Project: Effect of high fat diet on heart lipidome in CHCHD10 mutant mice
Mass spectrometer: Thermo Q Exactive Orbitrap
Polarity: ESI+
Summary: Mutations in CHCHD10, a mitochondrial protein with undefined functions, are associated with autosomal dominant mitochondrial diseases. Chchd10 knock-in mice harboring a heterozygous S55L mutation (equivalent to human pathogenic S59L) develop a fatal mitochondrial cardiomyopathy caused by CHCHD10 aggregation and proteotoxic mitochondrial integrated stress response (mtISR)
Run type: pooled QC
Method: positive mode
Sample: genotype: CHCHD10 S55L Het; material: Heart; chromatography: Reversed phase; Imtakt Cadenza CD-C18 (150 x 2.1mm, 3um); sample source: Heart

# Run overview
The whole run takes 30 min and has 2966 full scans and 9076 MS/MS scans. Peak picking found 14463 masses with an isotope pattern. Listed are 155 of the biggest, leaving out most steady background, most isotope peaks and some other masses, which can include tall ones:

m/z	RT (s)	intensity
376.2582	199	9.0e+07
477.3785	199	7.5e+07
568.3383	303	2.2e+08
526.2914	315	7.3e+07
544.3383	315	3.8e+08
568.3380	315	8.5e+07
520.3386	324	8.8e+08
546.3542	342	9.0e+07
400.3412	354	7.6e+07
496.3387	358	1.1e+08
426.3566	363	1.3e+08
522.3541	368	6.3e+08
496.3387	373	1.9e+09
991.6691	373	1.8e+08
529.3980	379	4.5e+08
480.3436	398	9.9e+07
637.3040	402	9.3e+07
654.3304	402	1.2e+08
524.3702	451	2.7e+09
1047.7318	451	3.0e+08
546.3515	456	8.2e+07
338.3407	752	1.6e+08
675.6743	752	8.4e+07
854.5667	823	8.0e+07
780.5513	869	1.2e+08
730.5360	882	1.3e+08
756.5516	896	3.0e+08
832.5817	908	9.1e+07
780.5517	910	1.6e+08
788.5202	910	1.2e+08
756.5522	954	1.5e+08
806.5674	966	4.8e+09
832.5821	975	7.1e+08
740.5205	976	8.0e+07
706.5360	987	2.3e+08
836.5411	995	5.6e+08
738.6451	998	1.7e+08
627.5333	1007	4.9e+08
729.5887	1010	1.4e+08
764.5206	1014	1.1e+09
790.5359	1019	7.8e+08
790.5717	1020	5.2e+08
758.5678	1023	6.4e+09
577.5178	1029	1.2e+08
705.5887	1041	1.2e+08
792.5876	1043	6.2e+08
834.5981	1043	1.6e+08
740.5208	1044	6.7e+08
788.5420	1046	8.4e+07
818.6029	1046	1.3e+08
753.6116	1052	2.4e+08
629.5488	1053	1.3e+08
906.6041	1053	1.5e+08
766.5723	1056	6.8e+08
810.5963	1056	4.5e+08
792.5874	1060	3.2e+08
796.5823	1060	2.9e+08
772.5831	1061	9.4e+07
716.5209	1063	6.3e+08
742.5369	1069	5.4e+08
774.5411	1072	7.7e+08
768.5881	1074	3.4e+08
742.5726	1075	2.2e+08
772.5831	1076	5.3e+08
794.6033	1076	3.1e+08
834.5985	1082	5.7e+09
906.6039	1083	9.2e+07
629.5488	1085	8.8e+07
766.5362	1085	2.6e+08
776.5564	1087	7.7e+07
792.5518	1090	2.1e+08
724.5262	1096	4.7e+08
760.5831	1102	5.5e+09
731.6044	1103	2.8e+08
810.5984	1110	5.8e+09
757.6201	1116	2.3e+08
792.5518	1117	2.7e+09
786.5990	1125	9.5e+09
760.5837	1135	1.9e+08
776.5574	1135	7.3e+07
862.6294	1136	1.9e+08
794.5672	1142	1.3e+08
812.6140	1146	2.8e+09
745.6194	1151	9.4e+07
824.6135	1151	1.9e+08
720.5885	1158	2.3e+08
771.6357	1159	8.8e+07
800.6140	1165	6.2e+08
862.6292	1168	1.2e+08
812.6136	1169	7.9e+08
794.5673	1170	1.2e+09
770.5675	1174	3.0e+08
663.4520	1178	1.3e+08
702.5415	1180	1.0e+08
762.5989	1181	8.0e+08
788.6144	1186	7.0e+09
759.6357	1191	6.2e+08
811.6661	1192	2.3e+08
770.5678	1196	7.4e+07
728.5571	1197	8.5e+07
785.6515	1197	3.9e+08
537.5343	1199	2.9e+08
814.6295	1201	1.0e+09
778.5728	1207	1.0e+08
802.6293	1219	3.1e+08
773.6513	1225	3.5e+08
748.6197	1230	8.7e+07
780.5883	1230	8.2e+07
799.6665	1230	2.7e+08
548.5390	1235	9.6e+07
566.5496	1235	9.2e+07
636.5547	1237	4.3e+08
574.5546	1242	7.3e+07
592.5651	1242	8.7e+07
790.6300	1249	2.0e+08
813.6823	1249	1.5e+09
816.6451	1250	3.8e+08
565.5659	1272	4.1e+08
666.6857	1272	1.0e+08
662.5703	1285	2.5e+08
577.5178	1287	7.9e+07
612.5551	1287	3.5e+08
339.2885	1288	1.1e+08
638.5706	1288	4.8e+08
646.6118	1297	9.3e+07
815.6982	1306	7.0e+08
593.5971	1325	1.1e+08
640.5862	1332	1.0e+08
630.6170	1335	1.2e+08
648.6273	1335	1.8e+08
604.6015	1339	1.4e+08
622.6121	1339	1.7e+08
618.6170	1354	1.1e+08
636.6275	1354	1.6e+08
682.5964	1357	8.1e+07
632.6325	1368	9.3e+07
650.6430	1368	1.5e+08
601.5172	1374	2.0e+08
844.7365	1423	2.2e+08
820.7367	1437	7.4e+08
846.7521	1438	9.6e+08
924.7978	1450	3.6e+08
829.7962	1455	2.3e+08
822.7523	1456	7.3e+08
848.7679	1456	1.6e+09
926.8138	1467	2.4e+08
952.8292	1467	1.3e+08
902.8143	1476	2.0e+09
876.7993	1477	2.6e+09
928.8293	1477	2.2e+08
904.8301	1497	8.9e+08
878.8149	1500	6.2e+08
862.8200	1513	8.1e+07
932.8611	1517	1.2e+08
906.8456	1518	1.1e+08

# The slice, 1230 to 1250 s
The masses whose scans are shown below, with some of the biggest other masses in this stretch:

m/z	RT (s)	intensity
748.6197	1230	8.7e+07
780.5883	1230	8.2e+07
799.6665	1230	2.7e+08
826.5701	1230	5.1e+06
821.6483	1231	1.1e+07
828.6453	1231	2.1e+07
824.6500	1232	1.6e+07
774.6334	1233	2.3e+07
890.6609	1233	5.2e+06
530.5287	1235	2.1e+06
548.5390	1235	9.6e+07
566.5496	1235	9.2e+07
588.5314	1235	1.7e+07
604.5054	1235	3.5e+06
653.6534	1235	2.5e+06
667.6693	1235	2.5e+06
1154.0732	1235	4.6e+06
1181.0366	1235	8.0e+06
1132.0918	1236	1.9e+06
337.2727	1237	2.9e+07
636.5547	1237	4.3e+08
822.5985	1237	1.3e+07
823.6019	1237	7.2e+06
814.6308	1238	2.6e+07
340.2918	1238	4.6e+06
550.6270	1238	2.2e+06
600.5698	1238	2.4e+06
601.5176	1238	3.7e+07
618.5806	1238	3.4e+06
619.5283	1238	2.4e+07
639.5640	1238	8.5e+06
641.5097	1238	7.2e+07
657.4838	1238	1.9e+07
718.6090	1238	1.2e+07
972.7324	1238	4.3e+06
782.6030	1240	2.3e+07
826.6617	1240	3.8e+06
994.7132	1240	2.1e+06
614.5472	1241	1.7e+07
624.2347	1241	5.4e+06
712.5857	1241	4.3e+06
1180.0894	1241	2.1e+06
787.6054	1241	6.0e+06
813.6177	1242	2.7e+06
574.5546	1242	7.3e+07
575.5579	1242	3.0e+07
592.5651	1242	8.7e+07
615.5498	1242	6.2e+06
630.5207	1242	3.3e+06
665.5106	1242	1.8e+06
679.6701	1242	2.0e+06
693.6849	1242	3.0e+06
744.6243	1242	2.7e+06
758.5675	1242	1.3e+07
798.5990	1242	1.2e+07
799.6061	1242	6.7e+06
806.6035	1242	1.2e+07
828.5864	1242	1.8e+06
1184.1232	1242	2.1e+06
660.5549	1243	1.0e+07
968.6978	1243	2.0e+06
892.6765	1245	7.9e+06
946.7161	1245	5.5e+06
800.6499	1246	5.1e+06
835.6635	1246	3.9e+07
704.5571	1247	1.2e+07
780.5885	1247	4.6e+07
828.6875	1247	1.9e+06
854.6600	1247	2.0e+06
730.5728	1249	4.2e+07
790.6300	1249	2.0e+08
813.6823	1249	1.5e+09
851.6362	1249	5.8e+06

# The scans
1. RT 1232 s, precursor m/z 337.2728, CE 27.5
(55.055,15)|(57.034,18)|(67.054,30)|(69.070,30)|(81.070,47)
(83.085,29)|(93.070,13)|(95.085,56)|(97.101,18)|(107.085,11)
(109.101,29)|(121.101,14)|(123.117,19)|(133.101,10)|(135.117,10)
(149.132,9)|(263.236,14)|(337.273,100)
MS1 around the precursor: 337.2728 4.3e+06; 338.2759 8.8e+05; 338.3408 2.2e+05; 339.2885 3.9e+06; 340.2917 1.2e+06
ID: Composition C21H37O3+; not identified further.
Peak assignments:
- 55.055 = C4H7+
- 57.034 = C3H5O+
- 67.054 = C5H7+
- 69.070 = C5H9+
- 81.070 = C6H9+
- 83.085 = C6H11+
- 93.070 = C7H9+
- 95.085 = C7H11+
- 97.101 = C7H13+
- 107.085 = C8H11+
- 109.101 = C8H13+
- 121.101 = C9H13+
- 123.117 = C9H15+
- 133.101 = C10H13+
- 135.117 = C10H15+
- 149.132 = C11H17+
- 263.236 = C18H31O+ loss of C3H6O2
- 337.273 = C21H37O3+ precursor

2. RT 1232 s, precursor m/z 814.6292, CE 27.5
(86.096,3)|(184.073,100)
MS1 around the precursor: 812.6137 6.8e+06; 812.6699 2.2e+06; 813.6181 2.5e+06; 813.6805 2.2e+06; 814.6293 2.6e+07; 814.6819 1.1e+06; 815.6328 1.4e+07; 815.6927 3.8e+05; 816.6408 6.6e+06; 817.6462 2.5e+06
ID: Ion C46H89NO8P+, likely [M+H]+ of C46H88NO8P; structure open.

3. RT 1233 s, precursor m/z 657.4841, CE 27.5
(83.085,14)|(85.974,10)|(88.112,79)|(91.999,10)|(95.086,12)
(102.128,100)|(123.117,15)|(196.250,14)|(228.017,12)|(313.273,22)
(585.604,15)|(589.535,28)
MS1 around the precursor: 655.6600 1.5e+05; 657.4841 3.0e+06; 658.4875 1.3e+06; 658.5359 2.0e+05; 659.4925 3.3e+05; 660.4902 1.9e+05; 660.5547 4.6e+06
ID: Best ion formula, uncertain: C39H70KO5+. This ion alone may not settle the call. Some main peaks are unassigned, so the spectrum may be mixed.

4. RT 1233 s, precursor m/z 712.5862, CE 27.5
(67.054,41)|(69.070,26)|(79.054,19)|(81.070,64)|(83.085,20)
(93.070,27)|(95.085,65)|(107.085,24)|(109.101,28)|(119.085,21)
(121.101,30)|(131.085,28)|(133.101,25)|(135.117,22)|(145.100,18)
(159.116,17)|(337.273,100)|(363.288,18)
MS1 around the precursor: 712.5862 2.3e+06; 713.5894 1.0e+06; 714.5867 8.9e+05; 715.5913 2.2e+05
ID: Composition C45H78NO5+; not identified further.
Peak assignments:
- 67.054 = C5H7+
- 69.070 = C5H9+
- 79.054 = C6H7+
- 81.070 = C6H9+
- 83.085 = C6H11+
- 93.070 = C7H9+
- 95.085 = C7H11+
- 107.085 = C8H11+
- 109.101 = C8H13+
- 119.085 = C9H11+
- 121.101 = C9H13+
- 131.085 = C10H11+
- 133.101 = C10H13+
- 135.117 = C10H15+
- 145.100 = C11H13+
- 159.116 = C12H15+
- 337.273 = C21H37O3+
- 363.288 = C23H39O3+

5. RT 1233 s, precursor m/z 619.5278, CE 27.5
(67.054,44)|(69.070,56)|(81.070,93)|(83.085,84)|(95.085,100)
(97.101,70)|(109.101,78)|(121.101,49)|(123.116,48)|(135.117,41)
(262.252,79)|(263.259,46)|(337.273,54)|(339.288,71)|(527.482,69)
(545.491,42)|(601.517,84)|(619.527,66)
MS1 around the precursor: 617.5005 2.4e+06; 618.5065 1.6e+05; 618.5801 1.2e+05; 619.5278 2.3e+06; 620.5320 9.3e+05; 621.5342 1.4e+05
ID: Elutes with scan 3, and the two masses fit one molecule, C39H70O5, as [M+K]+ there and [M+H]+ here. That would make the ion C39H71O5+.
Peak assignments:
- 67.054 = C5H7+
- 69.070 = C5H9+
- 81.070 = C6H9+
- 83.085 = C6H11+
- 95.085 = C7H11+
- 97.101 = C7H13+
- 109.101 = C8H13+
- 121.101 = C9H13+
- 123.116 = C9H15+
- 135.117 = C10H15+
- 337.273 = C21H37O3+
- 339.288 = C21H39O3+
- 527.482 = C36H63O2+ loss of C3H8O3
- 545.491 = C36H65O3+ loss of C3H6O2
- 601.517 = C39H69O4+ loss of H2O
- 619.527 = C39H71O5+ precursor

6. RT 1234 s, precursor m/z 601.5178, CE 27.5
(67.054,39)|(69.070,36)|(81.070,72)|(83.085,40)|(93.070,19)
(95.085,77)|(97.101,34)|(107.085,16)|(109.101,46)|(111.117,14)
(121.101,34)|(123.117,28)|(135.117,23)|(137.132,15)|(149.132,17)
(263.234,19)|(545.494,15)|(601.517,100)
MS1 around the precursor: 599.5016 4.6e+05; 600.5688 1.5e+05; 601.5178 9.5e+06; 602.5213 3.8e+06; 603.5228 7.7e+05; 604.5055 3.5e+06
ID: Elutes with scan 5, and together they fit one molecule, C39H70O5, as [M+H]+ there and [M+H-H2O]+ here. That would make the ion C39H69O4+.
Peak assignments:
- 67.054 = C5H7+
- 69.070 = C5H9+
- 81.070 = C6H9+
- 83.085 = C6H11+
- 93.070 = C7H9+
- 95.085 = C7H11+
- 97.101 = C7H13+
- 107.085 = C8H11+
- 109.101 = C8H13+
- 111.117 = C8H15+
- 121.101 = C9H13+
- 123.117 = C9H15+
- 135.117 = C10H15+
- 137.132 = C10H17+
- 149.132 = C11H17+
- 545.494 = C36H65O3+ loss of C3H4O
- 601.517 = C39H69O4+ precursor

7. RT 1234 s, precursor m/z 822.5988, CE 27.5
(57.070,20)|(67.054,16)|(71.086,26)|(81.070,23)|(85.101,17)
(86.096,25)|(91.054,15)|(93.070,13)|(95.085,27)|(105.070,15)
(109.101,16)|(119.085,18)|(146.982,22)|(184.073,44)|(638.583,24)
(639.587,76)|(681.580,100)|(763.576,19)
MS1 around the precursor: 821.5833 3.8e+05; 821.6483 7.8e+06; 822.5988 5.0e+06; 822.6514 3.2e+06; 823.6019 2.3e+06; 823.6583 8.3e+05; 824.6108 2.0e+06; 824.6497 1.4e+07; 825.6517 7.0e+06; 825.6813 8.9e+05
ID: Best ion formula, uncertain: C47H85NO8P+.
Peak assignments:
- 57.070 = C4H9+
- 67.054 = C5H7+
- 71.086 = C5H11+
- 81.070 = C6H9+
- 85.101 = C6H13+
- 86.096 = C5H12N+
- 91.054 = C7H7+
- 93.070 = C7H9+
- 95.085 = C7H11+
- 105.070 = C8H9+
- 109.101 = C8H13+
- 119.085 = C9H11+
- 681.580 = C45H77O4+

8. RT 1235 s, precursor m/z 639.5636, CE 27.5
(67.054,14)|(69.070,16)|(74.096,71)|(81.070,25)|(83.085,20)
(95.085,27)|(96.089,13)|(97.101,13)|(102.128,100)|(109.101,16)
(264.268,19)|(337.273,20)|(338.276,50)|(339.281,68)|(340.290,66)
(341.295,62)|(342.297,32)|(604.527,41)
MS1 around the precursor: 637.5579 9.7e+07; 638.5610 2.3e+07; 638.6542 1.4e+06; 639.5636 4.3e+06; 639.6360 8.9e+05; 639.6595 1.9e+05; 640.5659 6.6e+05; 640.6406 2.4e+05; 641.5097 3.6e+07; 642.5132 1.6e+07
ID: Mass differences fit H2O + NH3 to 604.527. Low-mass fragments fit 109.101 C8H13+, 102.128 C6H16N+, 97.101 C7H13+, 95.085 C7H11+, 83.085 C6H11+, 81.070 C6H9+, 74.096 C4H12N+, 69.070 C5H9+, 67.054 C5H7+.

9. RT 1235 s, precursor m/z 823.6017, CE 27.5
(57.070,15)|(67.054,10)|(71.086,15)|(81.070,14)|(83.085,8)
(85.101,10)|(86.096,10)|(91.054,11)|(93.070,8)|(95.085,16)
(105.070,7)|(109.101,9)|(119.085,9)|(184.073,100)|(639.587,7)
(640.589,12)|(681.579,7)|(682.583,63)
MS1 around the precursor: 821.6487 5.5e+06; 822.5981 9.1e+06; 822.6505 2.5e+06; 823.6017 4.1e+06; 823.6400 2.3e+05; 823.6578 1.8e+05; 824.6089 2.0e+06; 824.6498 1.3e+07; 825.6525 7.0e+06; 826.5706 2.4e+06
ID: Composition C47H85NO8P+; not identified further. Likely class: Glycerophospholipids. What was isolated is the M+1 isotope of that ion.

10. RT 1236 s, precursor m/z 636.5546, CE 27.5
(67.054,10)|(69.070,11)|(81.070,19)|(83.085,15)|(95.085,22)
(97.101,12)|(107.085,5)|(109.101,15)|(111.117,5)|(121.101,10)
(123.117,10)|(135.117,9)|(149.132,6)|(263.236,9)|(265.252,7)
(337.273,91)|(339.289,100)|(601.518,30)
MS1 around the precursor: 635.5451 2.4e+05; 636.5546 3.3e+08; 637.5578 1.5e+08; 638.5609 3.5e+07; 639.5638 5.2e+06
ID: Elutes with scan 5, and the two masses fit one molecule, C39H70O5, as [M+H]+ there and [M+NH4]+ here. Level 3: DG 18:1_18:2 | C39H70O5 | [M+NH4]+. Chain lengths come from the fragments; sn-positions and double-bond positions are open.
Peak assignments:
- 67.054 = C5H7+
- 69.070 = C5H9+
- 81.070 = C6H9+
- 83.085 = C6H11+
- 95.085 = C7H11+
- 97.101 = C7H13+
- 107.085 = C8H11+
- 109.101 = C8H13+
- 111.117 = C8H15+
- 121.101 = C9H13+
- 123.117 = C9H15+
- 135.117 = C10H15+
- 149.132 = C11H17+
- 263.236 = C18H31O+
- 265.252 = C18H33O+
- 337.273 = C21H37O3+
- 339.289 = C21H39O3+
- 601.518 = C39H69O4+ loss of H2O + NH3

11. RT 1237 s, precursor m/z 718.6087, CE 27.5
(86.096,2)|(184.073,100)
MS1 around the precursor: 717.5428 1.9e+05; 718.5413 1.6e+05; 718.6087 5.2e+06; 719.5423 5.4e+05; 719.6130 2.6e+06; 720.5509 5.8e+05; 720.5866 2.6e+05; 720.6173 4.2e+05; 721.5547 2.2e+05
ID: Best ion formula, uncertain: C41H85NO6P+.

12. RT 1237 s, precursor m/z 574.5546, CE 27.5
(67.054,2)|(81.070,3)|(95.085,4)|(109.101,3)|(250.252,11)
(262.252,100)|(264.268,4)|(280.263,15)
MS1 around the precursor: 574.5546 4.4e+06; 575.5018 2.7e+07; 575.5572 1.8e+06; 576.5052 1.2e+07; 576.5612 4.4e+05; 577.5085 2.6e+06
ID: Composition C38H72NO2+; not identified further.
Peak assignments:
- 250.252 = C17H32N+
- 262.252 = C18H32N+
- 264.268 = C18H34N+
- 280.263 = C18H34NO+

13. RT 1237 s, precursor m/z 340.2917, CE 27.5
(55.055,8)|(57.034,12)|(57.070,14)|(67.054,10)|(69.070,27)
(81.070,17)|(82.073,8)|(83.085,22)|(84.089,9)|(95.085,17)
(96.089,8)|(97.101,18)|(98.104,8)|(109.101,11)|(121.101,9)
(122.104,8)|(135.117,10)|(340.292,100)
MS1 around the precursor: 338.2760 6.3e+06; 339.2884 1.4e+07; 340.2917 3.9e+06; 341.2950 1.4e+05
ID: Low-mass fragments fit 135.117 C10H15+, 121.101 C9H13+, 109.101 C8H13+, 97.101 C7H13+, 95.085 C7H11+, 83.085 C6H11+, 81.070 C6H9+, 69.070 C5H9+, 67.054 C5H7+, 57.070 C4H9+, 57.034 C3H5O+, 55.055 C4H7+.

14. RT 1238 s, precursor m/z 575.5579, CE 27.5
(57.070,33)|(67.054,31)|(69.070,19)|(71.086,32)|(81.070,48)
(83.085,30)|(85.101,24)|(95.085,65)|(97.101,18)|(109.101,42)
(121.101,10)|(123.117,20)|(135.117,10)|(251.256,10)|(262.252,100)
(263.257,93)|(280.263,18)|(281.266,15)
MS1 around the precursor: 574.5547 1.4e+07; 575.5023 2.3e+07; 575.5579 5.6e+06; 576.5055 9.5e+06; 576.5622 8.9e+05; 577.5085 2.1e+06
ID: Lipid Cer 38:2;O2 (C38H73NO3, [M+H-H2O]+); chains and positions are not fixed. What was isolated is the M+1 isotope of that ion. The spectrum may be mixed.

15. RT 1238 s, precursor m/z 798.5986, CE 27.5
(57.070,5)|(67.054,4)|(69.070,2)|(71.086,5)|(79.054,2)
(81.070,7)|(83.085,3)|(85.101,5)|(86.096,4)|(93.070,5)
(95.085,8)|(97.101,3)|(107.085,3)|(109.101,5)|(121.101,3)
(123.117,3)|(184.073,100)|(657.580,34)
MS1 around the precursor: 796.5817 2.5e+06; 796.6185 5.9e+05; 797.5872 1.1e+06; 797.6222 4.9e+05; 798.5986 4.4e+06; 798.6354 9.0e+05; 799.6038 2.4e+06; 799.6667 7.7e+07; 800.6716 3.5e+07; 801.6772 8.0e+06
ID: Composition C45H85NO8P+; not identified further. Likely class: Glycerophospholipids.
Peak assignments:
- 57.070 = C4H9+
- 71.086 = C5H11+
- 81.070 = C6H9+
- 85.101 = C6H13+
- 93.070 = C7H9+
- 95.085 = C7H11+
- 109.101 = C8H13+
- 657.580 = C43H77O4+

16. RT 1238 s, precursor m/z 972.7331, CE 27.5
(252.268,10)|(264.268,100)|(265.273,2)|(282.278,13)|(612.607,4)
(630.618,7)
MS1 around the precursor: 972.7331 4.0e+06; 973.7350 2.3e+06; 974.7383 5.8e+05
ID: Lipid Hex2Cer 42:2;O2 (C54H101NO13, [M+H]+); chains and positions are not fixed.
Peak assignments:
- 252.268 = C17H34N+
- 264.268 = C18H34N+
- 282.278 = C18H36NO+
- 612.607 = C42H78NO+
- 630.618 = C42H80NO2+

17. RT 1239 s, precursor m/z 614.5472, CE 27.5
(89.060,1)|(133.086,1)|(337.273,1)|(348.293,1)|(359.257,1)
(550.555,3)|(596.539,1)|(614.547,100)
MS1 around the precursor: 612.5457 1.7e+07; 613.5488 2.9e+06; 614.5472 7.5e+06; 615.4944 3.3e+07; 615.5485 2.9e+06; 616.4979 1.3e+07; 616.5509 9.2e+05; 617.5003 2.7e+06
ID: A weak lead: Cer 38:2;O2, C38H73NO3, [M+Na]+. This ion alone may not settle the call.
Peak assignments:
- 337.273 = C21H37O3+
- 550.555 = C36H72NO2+ loss of C2HNaO
- 596.539 = C38H71NNaO2+ loss of H2O
- 614.547 = C38H73NNaO3+ precursor

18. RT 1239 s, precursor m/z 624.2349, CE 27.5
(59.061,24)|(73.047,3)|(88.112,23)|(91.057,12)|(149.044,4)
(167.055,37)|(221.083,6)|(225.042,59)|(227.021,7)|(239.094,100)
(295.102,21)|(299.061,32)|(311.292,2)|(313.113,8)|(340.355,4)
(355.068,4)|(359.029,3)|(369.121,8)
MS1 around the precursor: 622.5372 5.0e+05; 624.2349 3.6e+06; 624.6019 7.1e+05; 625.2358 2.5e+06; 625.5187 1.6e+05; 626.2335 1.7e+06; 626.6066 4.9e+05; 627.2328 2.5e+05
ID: Reads as siloxane background ion.

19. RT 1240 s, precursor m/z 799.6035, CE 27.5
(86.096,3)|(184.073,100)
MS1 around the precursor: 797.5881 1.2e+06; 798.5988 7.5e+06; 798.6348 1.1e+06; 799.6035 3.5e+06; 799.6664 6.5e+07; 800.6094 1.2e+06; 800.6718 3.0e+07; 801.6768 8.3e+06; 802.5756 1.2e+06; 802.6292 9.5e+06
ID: Composition C45H85NO8P+; not identified further. What was isolated is the M+1 isotope of that ion. The spectrum may be mixed.

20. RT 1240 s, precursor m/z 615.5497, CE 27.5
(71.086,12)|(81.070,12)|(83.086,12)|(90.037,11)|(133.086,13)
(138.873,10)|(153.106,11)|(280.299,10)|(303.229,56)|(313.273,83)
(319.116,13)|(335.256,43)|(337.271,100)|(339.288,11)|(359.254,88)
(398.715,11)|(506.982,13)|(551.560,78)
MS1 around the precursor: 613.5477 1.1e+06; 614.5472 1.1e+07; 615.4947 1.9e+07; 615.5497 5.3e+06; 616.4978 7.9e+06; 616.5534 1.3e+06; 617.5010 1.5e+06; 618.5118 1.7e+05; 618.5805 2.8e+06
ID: Low-mass fragments fit 133.086 C6H13O3+, 83.086 C6H11+, 81.070 C6H9+, 71.086 C5H11+. The spectrum may be mixed.

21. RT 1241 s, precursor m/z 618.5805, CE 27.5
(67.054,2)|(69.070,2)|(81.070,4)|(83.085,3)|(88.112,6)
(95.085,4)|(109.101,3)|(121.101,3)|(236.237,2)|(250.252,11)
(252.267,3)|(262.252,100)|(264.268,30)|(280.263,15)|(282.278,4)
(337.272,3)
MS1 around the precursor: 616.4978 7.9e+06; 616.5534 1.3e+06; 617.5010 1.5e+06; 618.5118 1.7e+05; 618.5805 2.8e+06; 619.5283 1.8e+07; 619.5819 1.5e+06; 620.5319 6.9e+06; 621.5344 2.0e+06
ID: Cer 40:3;O2, C40H75NO3, [M+H]+; ceramide by its class-specific fragments.
Peak assignments:
- 88.112 = C5H14N+
- 250.252 = C17H32N+
- 262.252 = C18H32N+
- 264.268 = C18H34N+
- 280.263 = C18H34NO+
- 282.278 = C18H36NO+

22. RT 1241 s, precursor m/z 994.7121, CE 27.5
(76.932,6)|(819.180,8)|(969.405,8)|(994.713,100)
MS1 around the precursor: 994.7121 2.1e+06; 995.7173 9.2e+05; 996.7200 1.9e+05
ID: Elutes with scan 16, and together they fit one molecule, C54H101NO13, as [M+H]+ there and [M+Na]+ here. So this ion is probably C54H101NNaO13+.

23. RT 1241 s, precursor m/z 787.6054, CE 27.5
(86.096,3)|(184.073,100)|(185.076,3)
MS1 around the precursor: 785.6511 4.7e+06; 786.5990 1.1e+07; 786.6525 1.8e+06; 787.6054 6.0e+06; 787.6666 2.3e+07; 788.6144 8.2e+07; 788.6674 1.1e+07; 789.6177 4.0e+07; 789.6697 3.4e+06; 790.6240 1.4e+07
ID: Composition C44H85NO8P+; not identified further. What was isolated is the M+1 isotope of that ion. The spectrum may be mixed.

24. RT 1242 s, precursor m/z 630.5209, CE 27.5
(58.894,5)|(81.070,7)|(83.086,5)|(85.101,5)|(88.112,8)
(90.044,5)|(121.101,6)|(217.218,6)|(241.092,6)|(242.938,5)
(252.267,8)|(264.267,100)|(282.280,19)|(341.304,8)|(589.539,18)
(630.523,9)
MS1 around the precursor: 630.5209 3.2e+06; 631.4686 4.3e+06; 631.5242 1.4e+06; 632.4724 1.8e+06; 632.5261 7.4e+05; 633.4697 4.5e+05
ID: Comes out with scan 17, and together they fit one molecule, C38H73NO3, as [M+Na]+ there and [M+K]+ here. A weak lead: Cer 38:2;O2, C38H73NO3, [M+K]+. This ion alone may not settle the call.
Peak assignments:
- 81.070 = C6H9+
- 83.086 = C6H11+
- 85.101 = C6H13+
- 88.112 = C5H14N+
- 121.101 = C9H13+
- 252.267 = C17H34N+
- 264.267 = C18H34N+
- 282.280 = C18H36NO+
- 341.304 = C21H41O3+
- 630.523 = C38H73KNO3+ precursor

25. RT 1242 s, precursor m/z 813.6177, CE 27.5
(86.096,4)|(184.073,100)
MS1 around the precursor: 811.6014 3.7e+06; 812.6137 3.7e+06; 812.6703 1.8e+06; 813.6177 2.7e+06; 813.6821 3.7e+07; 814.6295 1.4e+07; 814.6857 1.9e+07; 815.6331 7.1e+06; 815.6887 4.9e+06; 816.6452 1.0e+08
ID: A weak lead: PC 38:3, C46H86NO8P, [M+H]+. What was isolated is the M+1 isotope of that ion. The spectrum may be mixed.

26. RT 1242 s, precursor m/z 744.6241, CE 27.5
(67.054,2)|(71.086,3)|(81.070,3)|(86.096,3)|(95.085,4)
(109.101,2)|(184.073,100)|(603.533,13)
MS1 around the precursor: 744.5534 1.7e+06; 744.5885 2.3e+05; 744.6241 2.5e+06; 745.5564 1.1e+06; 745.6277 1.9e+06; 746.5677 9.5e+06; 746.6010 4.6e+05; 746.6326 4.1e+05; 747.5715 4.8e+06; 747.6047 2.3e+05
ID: Best ion formula, uncertain: C43H87NO6P+.
Candidates for C43H87NO6P [M]+, with the chance of each:
- CCCCCCCCCCCCCCCCCC(=O)C(COP(=O)(O)OCC[N+](C)(C)C)C(=O)CCCCCCCCCCCCCCCCC, p=12%
- not listed, p=88%

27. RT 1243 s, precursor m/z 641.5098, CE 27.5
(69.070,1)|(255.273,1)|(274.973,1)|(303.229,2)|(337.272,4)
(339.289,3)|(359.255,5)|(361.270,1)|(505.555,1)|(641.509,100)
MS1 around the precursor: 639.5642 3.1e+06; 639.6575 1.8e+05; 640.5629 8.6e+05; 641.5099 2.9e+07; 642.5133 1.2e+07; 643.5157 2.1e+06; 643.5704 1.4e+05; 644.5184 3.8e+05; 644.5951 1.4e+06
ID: Elutes with scan 10, and the two masses fit one molecule, C39H70O5, as [M+NH4]+ there and [M+Na]+ here. That would make the ion C39H70NaO5+.
Peak assignments:
- 69.070 = C5H9+
- 303.229 = C18H32NaO2+
- 337.272 = C21H37O3+
- 339.289 = C21H39O3+
- 359.255 = C21H36NaO3+
- 361.270 = C21H38NaO3+
- 641.509 = C39H70NaO5+ precursor

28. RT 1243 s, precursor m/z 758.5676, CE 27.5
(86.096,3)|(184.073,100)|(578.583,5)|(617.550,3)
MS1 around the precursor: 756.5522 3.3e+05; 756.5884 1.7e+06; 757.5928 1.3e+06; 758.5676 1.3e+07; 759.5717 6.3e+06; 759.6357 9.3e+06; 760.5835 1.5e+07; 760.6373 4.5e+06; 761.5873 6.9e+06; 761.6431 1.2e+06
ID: Level 3: PC 34:2 | C42H80NO8P | [M+H]+.

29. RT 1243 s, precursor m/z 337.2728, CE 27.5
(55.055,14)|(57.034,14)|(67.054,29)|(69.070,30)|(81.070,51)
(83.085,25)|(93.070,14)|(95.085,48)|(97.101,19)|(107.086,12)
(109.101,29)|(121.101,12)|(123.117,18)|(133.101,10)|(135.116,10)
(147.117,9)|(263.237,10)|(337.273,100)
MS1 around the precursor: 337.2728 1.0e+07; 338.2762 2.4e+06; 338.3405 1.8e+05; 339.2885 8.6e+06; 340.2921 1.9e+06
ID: Elutes with scan 10, which has this ion among its fragments, so it may be a piece broken off in the ion source. Going by this scan only: Composition C21H37O3+; not identified further. Possibly formed in the source.
Peak assignments:
- 55.055 = C4H7+
- 57.034 = C3H5O+
- 67.054 = C5H7+
- 69.070 = C5H9+
- 81.070 = C6H9+
- 83.085 = C6H11+
- 93.070 = C7H9+
- 95.085 = C7H11+
- 97.101 = C7H13+
- 107.086 = C8H11+
- 109.101 = C8H13+
- 121.101 = C9H13+
- 123.117 = C9H15+
- 133.101 = C10H13+
- 135.116 = C10H15+
- 147.117 = C11H15+
- 263.237 = C18H31O+ loss of C3H6O2
- 337.273 = C21H37O3+ precursor

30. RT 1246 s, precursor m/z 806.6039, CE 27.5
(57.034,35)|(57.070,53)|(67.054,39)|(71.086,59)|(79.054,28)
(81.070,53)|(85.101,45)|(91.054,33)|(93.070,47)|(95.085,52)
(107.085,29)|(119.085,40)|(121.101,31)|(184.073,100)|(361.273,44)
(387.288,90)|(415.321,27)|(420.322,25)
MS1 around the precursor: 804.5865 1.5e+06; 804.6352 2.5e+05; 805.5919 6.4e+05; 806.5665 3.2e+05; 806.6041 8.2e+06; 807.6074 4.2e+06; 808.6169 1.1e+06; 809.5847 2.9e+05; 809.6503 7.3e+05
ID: Best ion formula, uncertain: C47H85NO7P+.
Peak assignments:
- 57.034 = C3H5O+
- 57.070 = C4H9+
- 67.054 = C5H7+
- 71.086 = C5H11+
- 79.054 = C6H7+
- 81.070 = C6H9+
- 85.101 = C6H13+
- 91.054 = C7H7+
- 93.070 = C7H9+
- 95.085 = C7H11+
- 107.085 = C8H11+
- 119.085 = C9H11+
- 121.101 = C9H13+
- 361.273 = C23H37O3+
- 387.288 = C25H39O3+
- 415.321 = C27H43O3+
- 420.322 = C22H47NO4P+

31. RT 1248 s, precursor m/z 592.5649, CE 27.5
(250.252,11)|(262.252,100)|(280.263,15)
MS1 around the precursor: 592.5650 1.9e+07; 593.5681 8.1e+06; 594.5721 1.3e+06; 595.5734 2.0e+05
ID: Appears at about the same time as scan 17, and together they fit one molecule, C38H73NO3, as [M+Na]+ there and [M+H]+ here. Likely the lipid Cer 38:2;O2 (C38H73NO3, [M+H]+).
Peak assignments:
- 250.252 = C17H32N+
- 262.252 = C18H32N+
- 280.263 = C18H34NO+

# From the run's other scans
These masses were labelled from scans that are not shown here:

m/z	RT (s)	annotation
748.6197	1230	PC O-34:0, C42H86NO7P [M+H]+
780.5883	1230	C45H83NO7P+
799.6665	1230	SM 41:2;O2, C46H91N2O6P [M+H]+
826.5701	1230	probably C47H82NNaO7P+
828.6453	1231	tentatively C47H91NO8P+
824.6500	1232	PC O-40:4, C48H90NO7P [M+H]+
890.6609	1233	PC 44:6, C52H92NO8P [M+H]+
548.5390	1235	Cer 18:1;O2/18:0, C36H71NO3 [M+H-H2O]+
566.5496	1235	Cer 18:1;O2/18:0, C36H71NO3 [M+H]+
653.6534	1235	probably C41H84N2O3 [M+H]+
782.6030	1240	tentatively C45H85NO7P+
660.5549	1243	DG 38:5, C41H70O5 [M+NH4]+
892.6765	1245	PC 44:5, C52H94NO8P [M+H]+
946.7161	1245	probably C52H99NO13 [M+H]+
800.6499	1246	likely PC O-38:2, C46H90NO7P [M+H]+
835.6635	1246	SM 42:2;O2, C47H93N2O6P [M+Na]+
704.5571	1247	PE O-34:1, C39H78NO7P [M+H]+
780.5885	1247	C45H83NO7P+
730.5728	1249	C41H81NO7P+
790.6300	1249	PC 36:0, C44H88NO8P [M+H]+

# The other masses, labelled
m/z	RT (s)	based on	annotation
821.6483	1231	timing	probably [M+Na]+ of the molecule that gives 799.6665 (SM 41:2;O2)
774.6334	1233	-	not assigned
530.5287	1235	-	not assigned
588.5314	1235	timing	probably [M+Na]+ of the molecule that gives 566.5496 (Cer 18:1;O2/18:0)
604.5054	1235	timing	probably [M+K]+ of the molecule that gives 566.5496 (Cer 18:1;O2/18:0)
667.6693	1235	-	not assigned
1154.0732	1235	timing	probably [2M+Na]+ of the molecule that gives 566.5496 (Cer 18:1;O2/18:0)
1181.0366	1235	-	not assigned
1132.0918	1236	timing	probably [2M+H]+ of the molecule that gives 566.5496 (Cer 18:1;O2/18:0)
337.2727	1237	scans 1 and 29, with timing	C21H37O3+, probably an in-source fragment of the molecule that gives 636.5547 (DG 18:1_18:2)
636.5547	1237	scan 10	DG 18:1_18:2, C39H70O5 [M+NH4]+
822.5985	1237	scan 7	tentatively C47H85NO8P+
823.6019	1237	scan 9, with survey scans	probably an isotope peak of 822.5985
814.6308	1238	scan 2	probably C46H88NO8P [M+H]+
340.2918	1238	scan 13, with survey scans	probably an isotope peak of 339.2884
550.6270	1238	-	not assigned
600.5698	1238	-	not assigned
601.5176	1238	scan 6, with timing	probably [M+H-H2O]+ of the molecule that gives 636.5547 (DG 18:1_18:2)
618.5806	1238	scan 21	Cer 40:3;O2, C40H75NO3 [M+H]+
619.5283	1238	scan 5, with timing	probably [M+H]+ of the molecule that gives 636.5547 (DG 18:1_18:2)
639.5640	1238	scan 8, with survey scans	probably an isotope peak of 636.5547
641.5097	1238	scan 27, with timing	probably [M+Na]+ of the molecule that gives 636.5547 (DG 18:1_18:2)
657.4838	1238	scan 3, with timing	probably [M+K]+ of the molecule that gives 636.5547 (DG 18:1_18:2)
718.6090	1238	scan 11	tentatively C41H85NO6P+
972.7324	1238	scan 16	Hex2Cer 42:2;O2, C54H101NO13 [M+H]+
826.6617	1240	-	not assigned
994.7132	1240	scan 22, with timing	probably [M+Na]+ of the molecule that gives 972.7324 (Hex2Cer 42:2;O2)
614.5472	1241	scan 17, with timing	probably [M+Na]+ of the molecule that gives 592.5651 (likely Cer 38:2;O2)
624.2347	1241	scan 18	probably a siloxane background ion
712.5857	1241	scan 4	C45H78NO5+
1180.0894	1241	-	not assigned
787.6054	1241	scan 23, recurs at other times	perhaps an isotope peak of C44H85NO8P+ (perhaps background, or a peak's tail)
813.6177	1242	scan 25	perhaps an isotope peak of C46H87NO8P+
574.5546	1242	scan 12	C38H72NO2+
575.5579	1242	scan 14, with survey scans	probably an isotope peak of 574.5546
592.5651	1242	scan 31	likely Cer 38:2;O2, C38H73NO3 [M+H]+
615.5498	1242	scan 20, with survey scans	probably an isotope peak of 614.5472
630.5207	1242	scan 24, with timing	probably [M+K]+ of the molecule that gives 592.5651 (likely Cer 38:2;O2)
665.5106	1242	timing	probably [M+Na]+ of the molecule that gives 660.5549 (DG 38:5)
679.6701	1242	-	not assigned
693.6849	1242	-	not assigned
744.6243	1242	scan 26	tentatively C43H87NO6P+
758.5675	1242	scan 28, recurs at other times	PC 34:2, C42H80NO8P [M+H]+ (perhaps background, or a peak's tail)
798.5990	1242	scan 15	C45H85NO8P+
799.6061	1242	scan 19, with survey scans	probably an isotope peak of 798.5990
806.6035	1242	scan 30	tentatively C47H85NO7P+
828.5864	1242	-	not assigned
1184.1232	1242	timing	probably [2M+H]+ of the molecule that gives 592.5651 (likely Cer 38:2;O2)
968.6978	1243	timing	probably [M+Na]+ of the molecule that gives 946.7161 (C52H99NO13)
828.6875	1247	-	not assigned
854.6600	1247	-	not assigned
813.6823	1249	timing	probably [M+H]+ of the molecule that gives 835.6635 (SM 42:2;O2)
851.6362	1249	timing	probably [M+K]+ of the molecule that gives 835.6635 (SM 42:2;O2)

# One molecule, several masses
- At 1230 s, 2 masses probably come from one molecule, SM 41:2;O2 (C46H91N2O6P): 799.6665 [M+H]+ and 821.6483 [M+Na]+.
- At 1235 s, 5 masses probably come from one molecule, Cer 18:1;O2/18:0 (C36H71NO3): 566.5496 [M+H]+, 588.5314 [M+Na]+, 604.5054 [M+K]+, 1132.0918 [2M+H]+ and 1154.0732 [2M+Na]+.
- At 1237 s, 6 masses probably come from one molecule, DG 18:1_18:2 (C39H70O5): 636.5547 [M+NH4]+, 619.5283 [M+H]+, 641.5097 [M+Na]+, 657.4838 [M+K]+, 601.5176 [M+H-H2O]+ and 337.2727 fragment.
- At 1238 s, 2 masses probably come from one molecule, Hex2Cer 42:2;O2 (C54H101NO13): 972.7324 [M+H]+ and 994.7132 [M+Na]+.
- At 1242 s, 4 masses probably come from one molecule, likely Cer 38:2;O2 (C38H73NO3): 592.5651 [M+H]+, 614.5472 [M+Na]+, 630.5207 [M+K]+ and 1184.1232 [2M+H]+.
- At 1243 s, 2 masses probably come from one molecule, DG 38:5 (C41H70O5): 660.5549 [M+NH4]+ and 665.5106 [M+Na]+.
- At 1245 s, 2 masses probably come from one molecule, C52H99NO13: 946.7161 [M+H]+ and 968.6978 [M+Na]+.
- At 1246 s, 3 masses probably come from one molecule, SM 42:2;O2 (C47H93N2O6P): 835.6635 [M+Na]+, 813.6823 [M+H]+ and 851.6362 [M+K]+.